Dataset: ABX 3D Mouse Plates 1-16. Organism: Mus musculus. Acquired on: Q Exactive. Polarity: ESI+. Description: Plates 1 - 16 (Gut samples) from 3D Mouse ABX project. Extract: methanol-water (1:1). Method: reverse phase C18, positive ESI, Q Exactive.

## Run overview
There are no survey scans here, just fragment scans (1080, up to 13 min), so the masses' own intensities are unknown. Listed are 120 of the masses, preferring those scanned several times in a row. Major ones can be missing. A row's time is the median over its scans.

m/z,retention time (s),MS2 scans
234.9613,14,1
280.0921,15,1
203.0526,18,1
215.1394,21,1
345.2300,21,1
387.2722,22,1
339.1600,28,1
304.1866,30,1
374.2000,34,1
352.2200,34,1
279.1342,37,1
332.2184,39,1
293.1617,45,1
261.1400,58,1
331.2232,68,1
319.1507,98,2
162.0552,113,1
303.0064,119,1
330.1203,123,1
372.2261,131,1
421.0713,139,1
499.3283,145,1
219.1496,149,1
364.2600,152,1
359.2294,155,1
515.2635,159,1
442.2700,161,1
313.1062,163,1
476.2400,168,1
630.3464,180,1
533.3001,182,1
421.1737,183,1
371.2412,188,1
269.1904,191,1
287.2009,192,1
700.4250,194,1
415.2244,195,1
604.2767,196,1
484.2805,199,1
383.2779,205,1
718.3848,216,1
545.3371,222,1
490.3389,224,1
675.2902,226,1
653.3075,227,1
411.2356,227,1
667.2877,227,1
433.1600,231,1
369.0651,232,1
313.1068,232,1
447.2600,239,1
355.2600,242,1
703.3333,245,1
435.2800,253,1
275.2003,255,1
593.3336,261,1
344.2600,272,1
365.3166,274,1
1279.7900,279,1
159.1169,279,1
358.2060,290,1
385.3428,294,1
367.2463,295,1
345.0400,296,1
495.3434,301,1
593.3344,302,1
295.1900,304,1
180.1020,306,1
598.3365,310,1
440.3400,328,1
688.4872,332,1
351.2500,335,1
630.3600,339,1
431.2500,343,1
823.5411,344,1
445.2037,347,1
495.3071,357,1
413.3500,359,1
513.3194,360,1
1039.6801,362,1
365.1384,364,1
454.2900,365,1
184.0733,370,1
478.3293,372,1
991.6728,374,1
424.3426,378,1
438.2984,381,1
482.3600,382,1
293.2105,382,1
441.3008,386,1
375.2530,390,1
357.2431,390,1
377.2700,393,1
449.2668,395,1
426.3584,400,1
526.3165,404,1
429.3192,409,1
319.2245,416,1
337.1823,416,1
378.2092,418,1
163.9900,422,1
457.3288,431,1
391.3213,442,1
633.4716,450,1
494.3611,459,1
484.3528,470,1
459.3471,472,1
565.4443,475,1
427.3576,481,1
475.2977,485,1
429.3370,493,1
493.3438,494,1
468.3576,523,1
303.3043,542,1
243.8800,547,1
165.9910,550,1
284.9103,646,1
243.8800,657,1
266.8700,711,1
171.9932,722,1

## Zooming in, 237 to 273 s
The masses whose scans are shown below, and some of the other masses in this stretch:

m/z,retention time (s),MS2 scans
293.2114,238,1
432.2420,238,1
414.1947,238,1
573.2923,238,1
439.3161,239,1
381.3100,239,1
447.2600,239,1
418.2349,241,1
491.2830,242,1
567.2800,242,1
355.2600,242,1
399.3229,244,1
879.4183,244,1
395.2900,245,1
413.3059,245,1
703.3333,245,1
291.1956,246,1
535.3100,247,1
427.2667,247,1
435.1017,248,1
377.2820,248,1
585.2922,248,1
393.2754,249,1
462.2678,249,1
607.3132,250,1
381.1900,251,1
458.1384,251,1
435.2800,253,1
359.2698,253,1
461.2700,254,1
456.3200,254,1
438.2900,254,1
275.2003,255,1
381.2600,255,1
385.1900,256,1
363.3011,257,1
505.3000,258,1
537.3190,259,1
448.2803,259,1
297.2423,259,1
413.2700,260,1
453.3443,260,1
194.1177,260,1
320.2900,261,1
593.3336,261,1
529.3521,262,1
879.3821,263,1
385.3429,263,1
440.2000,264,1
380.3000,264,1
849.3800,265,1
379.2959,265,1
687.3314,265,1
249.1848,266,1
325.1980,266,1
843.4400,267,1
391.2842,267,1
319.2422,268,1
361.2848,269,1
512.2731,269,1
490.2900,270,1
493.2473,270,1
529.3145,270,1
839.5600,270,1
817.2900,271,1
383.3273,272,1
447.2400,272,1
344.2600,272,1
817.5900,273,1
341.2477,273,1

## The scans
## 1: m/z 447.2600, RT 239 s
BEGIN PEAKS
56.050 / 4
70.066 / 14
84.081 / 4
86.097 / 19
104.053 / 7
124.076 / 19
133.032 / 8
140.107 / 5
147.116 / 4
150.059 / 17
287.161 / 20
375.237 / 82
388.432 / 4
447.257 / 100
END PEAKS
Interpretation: Small ions: 124.076 C7H10NO+, 86.097 C5H12N+, 84.081 C5H10N+, 70.066 C4H8N+, 56.050 C3H6N+. Often a marker: 86.097 (leucine or isoleucine immonium), 70.066 (proline immonium); isomers are possible.

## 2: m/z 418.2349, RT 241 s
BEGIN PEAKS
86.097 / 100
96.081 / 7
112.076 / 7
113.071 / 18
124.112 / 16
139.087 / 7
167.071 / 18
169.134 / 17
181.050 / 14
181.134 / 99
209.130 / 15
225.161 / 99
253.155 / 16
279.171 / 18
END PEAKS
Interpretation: Small ions: 169.134 C9H17N2O+, 139.087 C7H11N2O+, 124.112 C8H14N+, 113.071 C5H9N2O+, 96.081 C6H10N+, 86.097 C5H12N+. Often a marker: 86.097 (leucine or isoleucine immonium); isomers are possible. Formula candidates: C22H32N3O5+ 0.14.

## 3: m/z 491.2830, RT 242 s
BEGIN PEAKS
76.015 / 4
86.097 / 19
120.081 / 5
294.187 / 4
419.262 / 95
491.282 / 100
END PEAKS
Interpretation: Small ions: 120.081 C8H10N+, 86.097 C5H12N+. Often a marker: 86.097 (leucine or isoleucine immonium); isomers are possible.

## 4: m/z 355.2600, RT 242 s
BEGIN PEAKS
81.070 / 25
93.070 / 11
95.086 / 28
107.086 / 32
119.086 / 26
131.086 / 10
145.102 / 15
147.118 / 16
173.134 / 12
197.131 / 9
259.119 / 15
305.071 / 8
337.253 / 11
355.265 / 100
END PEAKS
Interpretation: Small ions: 147.118 C11H15+, 145.102 C11H13+, 131.086 C10H11+, 119.086 C9H11+, 107.086 C8H11+, 95.086 C7H11+, 93.070 C7H9+, 81.070 C6H9+.

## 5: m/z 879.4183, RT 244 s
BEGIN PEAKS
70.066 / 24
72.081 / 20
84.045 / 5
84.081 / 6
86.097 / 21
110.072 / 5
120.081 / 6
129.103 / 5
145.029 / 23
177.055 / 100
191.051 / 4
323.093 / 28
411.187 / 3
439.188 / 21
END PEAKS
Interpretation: Small ions: 120.081 C8H10N+, 86.097 C5H12N+, 84.081 C5H10N+, 84.045 C4H6NO+, 72.081 C4H10N+, 70.066 C4H8N+. Often a marker: 86.097 (leucine or isoleucine immonium), 70.066 (proline immonium); isomers are possible.

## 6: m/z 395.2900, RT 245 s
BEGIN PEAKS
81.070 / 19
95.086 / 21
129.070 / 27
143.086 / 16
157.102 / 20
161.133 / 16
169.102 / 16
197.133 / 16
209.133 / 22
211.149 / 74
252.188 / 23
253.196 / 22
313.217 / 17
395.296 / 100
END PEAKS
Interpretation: Formula candidates: C22H39N2O4+ 0.89. If right, neutral C22H38N2O4, [M+H]+. If C22H39N2O4+: assigned product ions: 313.217 C21H29O2+, 253.196 C19H25+, 211.149 C16H19+, 209.133 C16H17+, 197.133 C15H17+, 169.102 C13H13+, 161.133 C12H17+, 157.102 C12H13+, 143.086 C11H11+, 129.070 C10H9+, 95.086 C7H11+, 81.070 C6H9+.

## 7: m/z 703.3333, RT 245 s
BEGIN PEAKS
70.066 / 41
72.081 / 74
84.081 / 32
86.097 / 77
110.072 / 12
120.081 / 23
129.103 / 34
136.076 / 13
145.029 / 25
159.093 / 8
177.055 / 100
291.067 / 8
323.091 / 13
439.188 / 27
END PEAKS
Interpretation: Likely formula C38H46N4O9 ([M+H]+, ion C38H47N4O9+). A better scan would help confirm this.
Peaks: 70.066 C4H8N+; 72.081 C4H10N+; 84.081 C5H10N+; 86.097 C5H12N+; 110.072 C5H8N3+; 120.081 C8H10N+; 129.103 C6H13N2O+; 136.076 C8H10NO+; 145.029 C9H5O2+; 159.093 C10H11N2+; 177.055 C10H9O3+; 323.091 C19H15O5+; 439.188 C24H27N2O6+

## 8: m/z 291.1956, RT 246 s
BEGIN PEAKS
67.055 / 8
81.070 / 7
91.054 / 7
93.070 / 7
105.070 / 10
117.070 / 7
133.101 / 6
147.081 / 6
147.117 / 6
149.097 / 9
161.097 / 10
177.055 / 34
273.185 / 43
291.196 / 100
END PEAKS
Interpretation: The ion is C18H27O3+.
Peaks: 67.055 C5H7+; 81.070 C6H9+; 91.054 C7H7+; 93.070 C7H9+ (loss of C11H18O3); 105.070 C8H9+ (loss of C10H18O3); 117.070 C9H9+ (loss of C9H18O3); 133.101 C10H13+ (loss of C8H14O3); 147.081 C10H11O+ (loss of C8H16O2); 147.117 C11H15+ (loss of C7H12O3); 149.097 C10H13O+ (loss of C8H14O2); 161.097 C11H13O+ (loss of C7H14O2); 177.055 C10H9O3+ (loss of C8H18); 273.185 C18H25O2+ (loss of H2O); 291.196 C18H27O3+ precursor

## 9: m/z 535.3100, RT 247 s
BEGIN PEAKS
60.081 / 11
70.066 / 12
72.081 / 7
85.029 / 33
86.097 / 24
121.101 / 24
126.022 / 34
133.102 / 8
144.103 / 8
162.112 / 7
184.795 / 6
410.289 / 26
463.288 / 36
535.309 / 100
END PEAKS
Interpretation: Small ions: 144.103 C7H14NO2+, 133.102 C10H13+, 121.101 C9H13+, 86.097 C5H12N+, 85.029 C4H5O2+, 72.081 C4H10N+, 70.066 C4H8N+, 60.081 C3H10N+. Often a marker: 86.097 (leucine or isoleucine immonium), 85.029 (the acylcarnitine marker), 70.066 (proline immonium); isomers are possible.

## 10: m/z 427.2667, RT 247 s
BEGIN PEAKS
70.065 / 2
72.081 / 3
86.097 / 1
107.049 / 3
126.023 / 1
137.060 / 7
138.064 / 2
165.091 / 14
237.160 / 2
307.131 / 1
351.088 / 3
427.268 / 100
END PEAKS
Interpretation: Small ions: 107.049 C7H7O+, 86.097 C5H12N+, 72.081 C4H10N+, 70.065 C4H8N+.

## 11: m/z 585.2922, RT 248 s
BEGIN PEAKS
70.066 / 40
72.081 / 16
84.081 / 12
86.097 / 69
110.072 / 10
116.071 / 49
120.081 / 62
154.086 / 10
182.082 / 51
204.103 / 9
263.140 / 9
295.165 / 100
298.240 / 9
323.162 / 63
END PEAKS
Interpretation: Likely formula C30H40N4O8 ([M+H]+, ion C30H41N4O8+).
Peaks: 70.066 C4H8N+; 72.081 C4H10N+; 84.081 C5H10N+; 86.097 C5H12N+; 110.072 C5H8N3+; 116.071 C5H10NO2+; 120.081 C8H10N+; 154.086 C8H12NO2+; 182.082 C9H12NO3+; 204.103 C12H14NO2+; 263.140 C14H19N2O3+; 295.165 C15H23N2O4+; 323.162 C16H23N2O5+

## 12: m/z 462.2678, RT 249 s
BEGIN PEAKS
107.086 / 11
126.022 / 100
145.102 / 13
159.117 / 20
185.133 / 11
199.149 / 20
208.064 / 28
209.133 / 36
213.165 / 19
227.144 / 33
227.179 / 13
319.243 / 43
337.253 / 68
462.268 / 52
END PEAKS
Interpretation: Ion formula probably C26H40NO4S+.
Peaks: 107.086 C8H11+; 126.022 C2H8NO3S+; 145.102 C11H13+; 159.117 C12H15+; 185.133 C14H17+; 199.149 C15H19+; 208.064 C7H14NO4S+; 209.133 C16H17+; 213.165 C16H21+; 227.144 C16H19O+; 227.179 C17H23+; 319.243 C24H31+; 337.253 C24H33O+ (loss of C2H7NO3S); 462.268 C26H40NO4S+ precursor

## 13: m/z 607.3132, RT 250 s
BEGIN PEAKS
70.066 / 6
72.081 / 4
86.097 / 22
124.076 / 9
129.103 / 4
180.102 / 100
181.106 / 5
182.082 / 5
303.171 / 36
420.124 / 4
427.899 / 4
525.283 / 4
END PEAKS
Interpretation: Likely formula C33H42N4O7 ([M+H]+, ion C33H43N4O7+). Likely class: Tetrapyrroles and derivatives. A better scan would help confirm this.
Peaks: 70.066 C4H8N+; 72.081 C4H10N+; 86.097 C5H12N+; 124.076 C7H10NO+; 129.103 C6H13N2O+; 180.102 C10H14NO2+; 182.082 C9H12NO3+; 303.171 C17H23N2O3+

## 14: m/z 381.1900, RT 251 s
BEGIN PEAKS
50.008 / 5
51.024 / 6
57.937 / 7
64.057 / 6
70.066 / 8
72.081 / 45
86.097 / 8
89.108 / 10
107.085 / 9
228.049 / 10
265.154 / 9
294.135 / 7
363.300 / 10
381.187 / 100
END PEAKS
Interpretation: Small ions: 89.108 C4H13N2+, 86.097 C5H12N+, 72.081 C4H10N+, 70.066 C4H8N+. Often a marker: 86.097 (leucine or isoleucine immonium), 70.066 (proline immonium); isomers are possible.

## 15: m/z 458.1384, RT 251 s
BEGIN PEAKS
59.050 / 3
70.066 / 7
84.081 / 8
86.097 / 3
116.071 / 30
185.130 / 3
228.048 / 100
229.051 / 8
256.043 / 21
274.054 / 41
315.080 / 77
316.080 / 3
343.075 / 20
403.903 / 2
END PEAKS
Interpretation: Ion formula probably C22H24N3O6S+. Likely class: Carboxylic acids and derivatives.
Candidates for C22H23N3O6S [M+H]+, with the chance of each: 0.16 O=C(NC(CO)C(=O)N1CCCC1C(=O)O)C1CSC(c2ccc3ccccc3c2O)=N1 (in silico); 0.84 other
Peaks: 70.066 C4H8N+; 84.081 C5H10N+; 116.071 C5H10NO2+; 228.048 C13H10NOS+; 256.043 C14H10NO2S+; 274.054 C14H12NO3S+ (loss of C8H12N2O3); 315.080 C16H15N2O3S+ (loss of C6H9NO3); 343.075 C17H15N2O4S+ (loss of C5H9NO2)

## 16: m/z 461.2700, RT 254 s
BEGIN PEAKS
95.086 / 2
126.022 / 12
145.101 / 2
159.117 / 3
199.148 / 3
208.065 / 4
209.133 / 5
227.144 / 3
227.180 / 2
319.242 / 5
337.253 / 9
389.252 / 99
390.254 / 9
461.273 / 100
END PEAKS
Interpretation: Likely formula C21H42O9 ([M+Na]+, ion C21H42NaO9+). A better scan would help confirm this.
Candidates for C21H42O9 [M+Na]+, with the chance of each: 0.28 CCCCCCOCCOCCOCCOCCOCCOCCOCCC(=O)O; 0.12 CC(O)COC(C)COC(C)COC(C)COC(C)COC(C)COCCC(=O)O; 0.60 other
Peaks: 209.133 C16H17+; 389.252 C18H38NaO7+ (loss of C3H4O2); 461.273 C21H42NaO9+ precursor

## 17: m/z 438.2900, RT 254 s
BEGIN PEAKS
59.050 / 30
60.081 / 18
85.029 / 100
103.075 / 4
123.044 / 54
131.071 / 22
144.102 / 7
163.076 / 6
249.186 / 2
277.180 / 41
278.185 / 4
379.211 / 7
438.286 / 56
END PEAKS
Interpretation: Small ions: 131.071 C6H11O3+, 123.044 C7H7O2+, 85.029 C4H5O2+, 60.081 C3H10N+, 59.050 C3H7O+. Often a marker: 85.029 (the acylcarnitine marker); isomers are possible.

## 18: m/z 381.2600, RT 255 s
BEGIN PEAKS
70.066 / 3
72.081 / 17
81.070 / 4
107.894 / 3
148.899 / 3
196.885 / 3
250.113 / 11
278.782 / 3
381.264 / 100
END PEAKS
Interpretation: Small ions: 81.070 C6H9+, 72.081 C4H10N+, 70.066 C4H8N+. Often a marker: 70.066 (proline immonium); isomers are possible.

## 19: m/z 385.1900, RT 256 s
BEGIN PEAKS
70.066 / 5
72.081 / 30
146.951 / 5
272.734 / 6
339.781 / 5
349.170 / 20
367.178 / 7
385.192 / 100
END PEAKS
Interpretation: Mass differences fit 2 H2O to 349.170. Small ions: 72.081 C4H10N+, 70.066 C4H8N+. Often a marker: 70.066 (proline immonium); isomers are possible. Formula candidates: C25H25N2O2+ 0.20.

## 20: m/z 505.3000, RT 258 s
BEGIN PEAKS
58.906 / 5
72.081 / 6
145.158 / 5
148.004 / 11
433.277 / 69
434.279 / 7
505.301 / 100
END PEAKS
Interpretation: Ion formula probably C23H46NaO10+. This ion alone may not settle the call.
Peaks: 433.277 C20H42NaO8+ (loss of C3H4O2); 505.301 C23H46NaO10+ precursor

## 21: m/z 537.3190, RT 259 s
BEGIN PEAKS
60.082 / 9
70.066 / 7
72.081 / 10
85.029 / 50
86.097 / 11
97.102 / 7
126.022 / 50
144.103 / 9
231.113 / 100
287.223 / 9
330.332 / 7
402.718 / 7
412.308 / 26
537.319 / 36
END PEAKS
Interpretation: Small ions: 144.103 C7H14NO2+, 97.102 C7H13+, 86.097 C5H12N+, 85.029 C4H5O2+, 72.081 C4H10N+, 70.066 C4H8N+, 60.082 C3H10N+. Often a marker: 85.029 (the acylcarnitine marker); isomers are possible. Formula candidates: C28H45N2O8+ 0.13.

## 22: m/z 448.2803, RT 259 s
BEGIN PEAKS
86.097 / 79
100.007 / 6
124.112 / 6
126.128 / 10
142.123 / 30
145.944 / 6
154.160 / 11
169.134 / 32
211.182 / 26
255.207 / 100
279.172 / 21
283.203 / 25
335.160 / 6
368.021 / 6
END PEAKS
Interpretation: Small ions: 169.134 C9H17N2O+, 154.160 C10H20N+, 142.123 C8H16NO+, 126.128 C8H16N+, 124.112 C8H14N+, 86.097 C5H12N+. Often a marker: 86.097 (leucine or isoleucine immonium); isomers are possible. Formula candidates: C24H38N3O5+ 0.49.

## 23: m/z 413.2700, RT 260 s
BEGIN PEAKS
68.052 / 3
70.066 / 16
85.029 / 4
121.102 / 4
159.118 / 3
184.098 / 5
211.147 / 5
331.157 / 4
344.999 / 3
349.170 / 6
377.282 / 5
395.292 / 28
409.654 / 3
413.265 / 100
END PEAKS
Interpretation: Small ions: 159.118 C12H15+, 121.102 C9H13+, 85.029 C4H5O2+, 70.066 C4H8N+. Often a marker: 70.066 (proline immonium); isomers are possible.

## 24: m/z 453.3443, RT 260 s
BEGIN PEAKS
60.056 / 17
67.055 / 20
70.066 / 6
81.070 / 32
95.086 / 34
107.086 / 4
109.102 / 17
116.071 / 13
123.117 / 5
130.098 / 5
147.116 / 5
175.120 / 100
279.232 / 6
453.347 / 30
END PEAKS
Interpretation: Ion formula probably C24H45N4O4+. The call may need more than this one scan.
Peaks: 67.055 C5H7+; 70.066 C4H8N+; 81.070 C6H9+; 95.086 C7H11+; 107.086 C8H11+; 109.102 C8H13+; 116.071 C5H10NO2+; 123.117 C9H15+; 130.098 C5H12N3O+; 175.120 C6H15N4O2+; 279.232 C18H31O2+ (loss of C6H14N4O2); 453.347 C24H45N4O4+ precursor

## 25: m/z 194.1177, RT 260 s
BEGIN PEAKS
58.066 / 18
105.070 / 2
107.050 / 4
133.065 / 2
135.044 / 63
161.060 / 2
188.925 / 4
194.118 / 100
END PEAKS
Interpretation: [M]+ of C11H16NO2; best candidate, uncertain: (4-carboxyphenyl)methyl-trimethylazanium, C[N+](C)(C)Cc1ccc(C(=O)O)cc1.
Candidates for C11H16NO2 [M]+, with the chance of each: 0.57 (4-carboxyphenyl)methyl-trimethylazanium, C[N+](C)(C)Cc1ccc(C(=O)O)cc1; 0.06 (3-carboxyphenyl)methyl-trimethylazanium, C[N+](C)(C)Cc1cccc(C(=O)O)c1; 0.37 other
Peaks: 58.066 C3H8N+ (loss of C8H8O2); 107.050 C7H7O+ (loss of C4H9NO); 135.044 C8H7O2+ (loss of C3H9N); 194.118 C11H16NO2+ precursor

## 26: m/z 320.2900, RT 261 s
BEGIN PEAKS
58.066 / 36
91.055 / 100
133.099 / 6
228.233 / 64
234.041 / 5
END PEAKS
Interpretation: Small ions: 91.055 C7H7+, 58.066 C3H8N+. Often a marker: 91.055 (benzyl or tropylium); isomers are possible.

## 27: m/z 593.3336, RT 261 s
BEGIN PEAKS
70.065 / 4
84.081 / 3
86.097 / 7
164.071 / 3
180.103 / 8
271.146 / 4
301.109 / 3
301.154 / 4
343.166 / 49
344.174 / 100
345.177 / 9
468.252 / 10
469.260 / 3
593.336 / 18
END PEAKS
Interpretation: Likely formula C33H44N4O6 ([M+H]+, ion C33H45N4O6+). Likely class: Tetrapyrroles and derivatives.
Candidates for C33H44N4O6 [M+H]+, with the chance of each: 0.16 CCC1=C(C)C(Cc2[nH]c(C=C3N=C(CC4NC(=O)C(C)C4CC)C(C)=C3CCC(=O)O)c(CCC(=O)O)c2C)NC1=O (in silico); 0.84 other
Peaks: 86.097 C5H12N+; 180.103 C10H14NO2+; 343.166 C19H23N2O4+; 344.174 C19H24N2O4+•; 468.252 C26H34N3O5+ (loss of C7H11NO); 593.336 C33H45N4O6+ precursor

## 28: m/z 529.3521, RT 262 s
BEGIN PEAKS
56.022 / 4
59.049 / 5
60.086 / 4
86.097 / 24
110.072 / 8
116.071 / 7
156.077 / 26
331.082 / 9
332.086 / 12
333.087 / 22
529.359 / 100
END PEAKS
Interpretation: Small ions: 156.077 C6H10N3O2+, 116.071 C5H10NO2+, 110.072 C5H8N3+, 86.097 C5H12N+, 59.049 C3H7O+. Often a marker: 110.072 (histidine immonium), 86.097 (leucine or isoleucine immonium); isomers are possible.

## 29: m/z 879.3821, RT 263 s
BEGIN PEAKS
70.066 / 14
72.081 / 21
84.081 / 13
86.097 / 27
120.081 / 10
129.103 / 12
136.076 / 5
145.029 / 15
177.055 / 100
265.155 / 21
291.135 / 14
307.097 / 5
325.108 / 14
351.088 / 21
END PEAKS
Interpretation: Ion formula probably C48H55N4O12+.
Peaks: 70.066 C4H8N+; 72.081 C4H10N+; 84.081 C5H10N+; 86.097 C5H12N+; 120.081 C8H10N+; 129.103 C6H13N2O+; 136.076 C8H10NO+; 145.029 C9H5O2+; 177.055 C10H9O3+; 265.155 C14H21N2O3+; 291.135 C15H19N2O4+; 307.097 C19H15O4+

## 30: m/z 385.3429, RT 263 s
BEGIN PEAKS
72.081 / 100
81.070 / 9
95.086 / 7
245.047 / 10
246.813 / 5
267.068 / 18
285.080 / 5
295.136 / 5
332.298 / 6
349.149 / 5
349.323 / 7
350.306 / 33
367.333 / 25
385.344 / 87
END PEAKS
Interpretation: Likely formula C22H44N2O3 ([M+H]+, ion C22H45N2O3+).
Peaks: 72.081 C4H10N+; 81.070 C6H9+; 95.086 C7H11+; 349.323 C22H41N2O+ (loss of 2 H2O); 350.306 C22H40NO2+ (loss of H2O + NH3); 367.333 C22H43N2O2+ (loss of H2O); 385.344 C22H45N2O3+ precursor

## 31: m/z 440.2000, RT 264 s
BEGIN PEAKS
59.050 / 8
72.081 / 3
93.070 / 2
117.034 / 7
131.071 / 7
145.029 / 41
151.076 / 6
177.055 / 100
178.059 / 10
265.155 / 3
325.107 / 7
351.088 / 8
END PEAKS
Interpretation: Small ions: 131.071 C6H11O3+, 59.050 C3H7O+.

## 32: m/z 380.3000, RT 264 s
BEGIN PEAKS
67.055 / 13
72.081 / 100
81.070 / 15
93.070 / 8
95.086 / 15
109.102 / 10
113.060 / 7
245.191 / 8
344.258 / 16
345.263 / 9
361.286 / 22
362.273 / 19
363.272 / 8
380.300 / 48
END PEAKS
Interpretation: Ion formula probably C22H39N2O3+. What was isolated is the M+1 isotope of that ion.

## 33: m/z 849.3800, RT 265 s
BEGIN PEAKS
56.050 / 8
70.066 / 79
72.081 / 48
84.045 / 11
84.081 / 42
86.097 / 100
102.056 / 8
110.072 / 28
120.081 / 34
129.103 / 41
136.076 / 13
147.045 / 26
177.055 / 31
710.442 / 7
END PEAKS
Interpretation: Small ions: 136.076 C8H10NO+, 129.103 C6H13N2O+, 120.081 C8H10N+, 110.072 C5H8N3+, 102.056 C4H8NO2+, 86.097 C5H12N+, 84.081 C5H10N+, 84.045 C4H6NO+, 72.081 C4H10N+, 70.066 C4H8N+, 56.050 C3H6N+. Often a marker: 120.081 (phenylalanine immonium), 110.072 (histidine immonium), 86.097 (leucine or isoleucine immonium); isomers are possible.

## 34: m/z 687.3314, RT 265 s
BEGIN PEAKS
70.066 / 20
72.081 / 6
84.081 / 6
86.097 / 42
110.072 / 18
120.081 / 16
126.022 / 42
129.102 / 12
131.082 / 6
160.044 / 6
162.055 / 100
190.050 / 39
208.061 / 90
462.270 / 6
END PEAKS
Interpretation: Small ions: 131.082 C5H11N2O2+, 120.081 C8H10N+, 86.097 C5H12N+, 84.081 C5H10N+, 72.081 C4H10N+, 70.066 C4H8N+. Often a marker: 120.081 (phenylalanine immonium), 86.097 (leucine or isoleucine immonium), 70.066 (proline immonium); isomers are possible.

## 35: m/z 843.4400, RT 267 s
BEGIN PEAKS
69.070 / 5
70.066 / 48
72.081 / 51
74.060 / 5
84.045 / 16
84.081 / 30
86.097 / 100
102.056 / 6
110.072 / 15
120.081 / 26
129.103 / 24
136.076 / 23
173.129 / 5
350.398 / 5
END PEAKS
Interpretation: Small ions: 136.076 C8H10NO+, 129.103 C6H13N2O+, 120.081 C8H10N+, 110.072 C5H8N3+, 102.056 C4H8NO2+, 86.097 C5H12N+, 84.081 C5H10N+, 84.045 C4H6NO+, 74.060 C3H8NO+, 72.081 C4H10N+, 70.066 C4H8N+. Often a marker: 136.076 (tyrosine immonium), 120.081 (phenylalanine immonium), 110.072 (histidine immonium); isomers are possible.

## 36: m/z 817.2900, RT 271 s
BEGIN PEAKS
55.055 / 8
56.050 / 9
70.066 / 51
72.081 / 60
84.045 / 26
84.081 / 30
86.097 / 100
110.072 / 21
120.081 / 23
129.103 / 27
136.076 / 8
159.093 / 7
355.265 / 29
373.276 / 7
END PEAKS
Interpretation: Small ions: 136.076 C8H10NO+, 129.103 C6H13N2O+, 120.081 C8H10N+, 110.072 C5H8N3+, 86.097 C5H12N+, 84.081 C5H10N+, 84.045 C4H6NO+, 72.081 C4H10N+, 70.066 C4H8N+, 56.050 C3H6N+, 55.055 C4H7+. Often a marker: 120.081 (phenylalanine immonium), 110.072 (histidine immonium), 86.097 (leucine or isoleucine immonium); isomers are possible.

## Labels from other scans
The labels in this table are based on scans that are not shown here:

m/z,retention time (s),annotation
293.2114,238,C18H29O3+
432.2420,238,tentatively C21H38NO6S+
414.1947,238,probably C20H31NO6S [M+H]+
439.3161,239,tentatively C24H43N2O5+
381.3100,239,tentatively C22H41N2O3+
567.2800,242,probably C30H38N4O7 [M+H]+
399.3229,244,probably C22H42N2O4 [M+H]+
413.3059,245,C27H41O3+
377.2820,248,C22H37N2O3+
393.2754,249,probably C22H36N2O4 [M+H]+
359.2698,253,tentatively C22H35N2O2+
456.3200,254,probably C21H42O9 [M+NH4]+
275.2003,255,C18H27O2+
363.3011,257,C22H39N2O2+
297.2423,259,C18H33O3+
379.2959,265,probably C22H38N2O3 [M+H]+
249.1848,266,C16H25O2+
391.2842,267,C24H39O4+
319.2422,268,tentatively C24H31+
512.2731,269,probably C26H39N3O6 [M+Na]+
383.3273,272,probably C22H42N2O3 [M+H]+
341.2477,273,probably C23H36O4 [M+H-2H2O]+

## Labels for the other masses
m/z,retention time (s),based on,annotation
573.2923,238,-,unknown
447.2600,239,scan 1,unknown
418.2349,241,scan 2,unknown
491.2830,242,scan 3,unknown
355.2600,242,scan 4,unknown
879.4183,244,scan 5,unknown
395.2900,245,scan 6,unknown
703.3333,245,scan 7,probably C38H46N4O9 [M+H]+
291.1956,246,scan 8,C18H27O3+
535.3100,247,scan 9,unknown
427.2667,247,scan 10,unknown
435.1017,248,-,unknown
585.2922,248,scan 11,probably C30H40N4O8 [M+H]+
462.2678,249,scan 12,tentatively C26H40NO4S+
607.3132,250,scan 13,probably C33H42N4O7 [M+H]+
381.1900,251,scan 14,unknown
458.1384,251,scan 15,tentatively C22H24N3O6S+
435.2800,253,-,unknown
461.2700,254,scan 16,probably C21H42O9 [M+Na]+
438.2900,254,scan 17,unknown
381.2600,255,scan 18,unknown
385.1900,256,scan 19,unknown
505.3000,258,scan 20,tentatively C23H46NaO10+
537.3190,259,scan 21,unknown
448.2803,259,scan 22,unknown
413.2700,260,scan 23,unknown
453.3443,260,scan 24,tentatively C24H45N4O4+
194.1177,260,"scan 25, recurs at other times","tentatively (4-carboxyphenyl)methyl-trimethylazanium, C11H16NO2 [M]+, usually a lab contaminant (perhaps background, or a peak's tail)"
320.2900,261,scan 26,unknown
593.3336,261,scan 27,probably C33H44N4O6 [M+H]+
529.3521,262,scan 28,unknown
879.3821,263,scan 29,tentatively C48H55N4O12+
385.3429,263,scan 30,probably C22H44N2O3 [M+H]+
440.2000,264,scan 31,unknown
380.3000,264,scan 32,perhaps an isotope peak of C22H39N2O3+
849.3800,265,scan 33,unknown
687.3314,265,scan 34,unknown
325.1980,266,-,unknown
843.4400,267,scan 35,unknown
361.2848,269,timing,probably [M+H-H2O]+ of the molecule that gives 379.2959 (C22H38N2O3)
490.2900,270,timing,probably [M+H]+ of the molecule that gives 512.2731 (C26H39N3O6)
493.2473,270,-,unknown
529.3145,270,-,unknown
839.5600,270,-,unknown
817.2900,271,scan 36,unknown
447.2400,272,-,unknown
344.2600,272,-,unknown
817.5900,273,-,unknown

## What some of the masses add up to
- At 265 s, 2 masses probably come from one molecule, C22H38N2O3: 379.2959 [M+H]+ and 361.2848 [M+H-H2O]+.
- At 269 s, 2 masses probably come from one molecule, C26H39N3O6: 512.2731 [M+Na]+ and 490.2900 [M+H]+.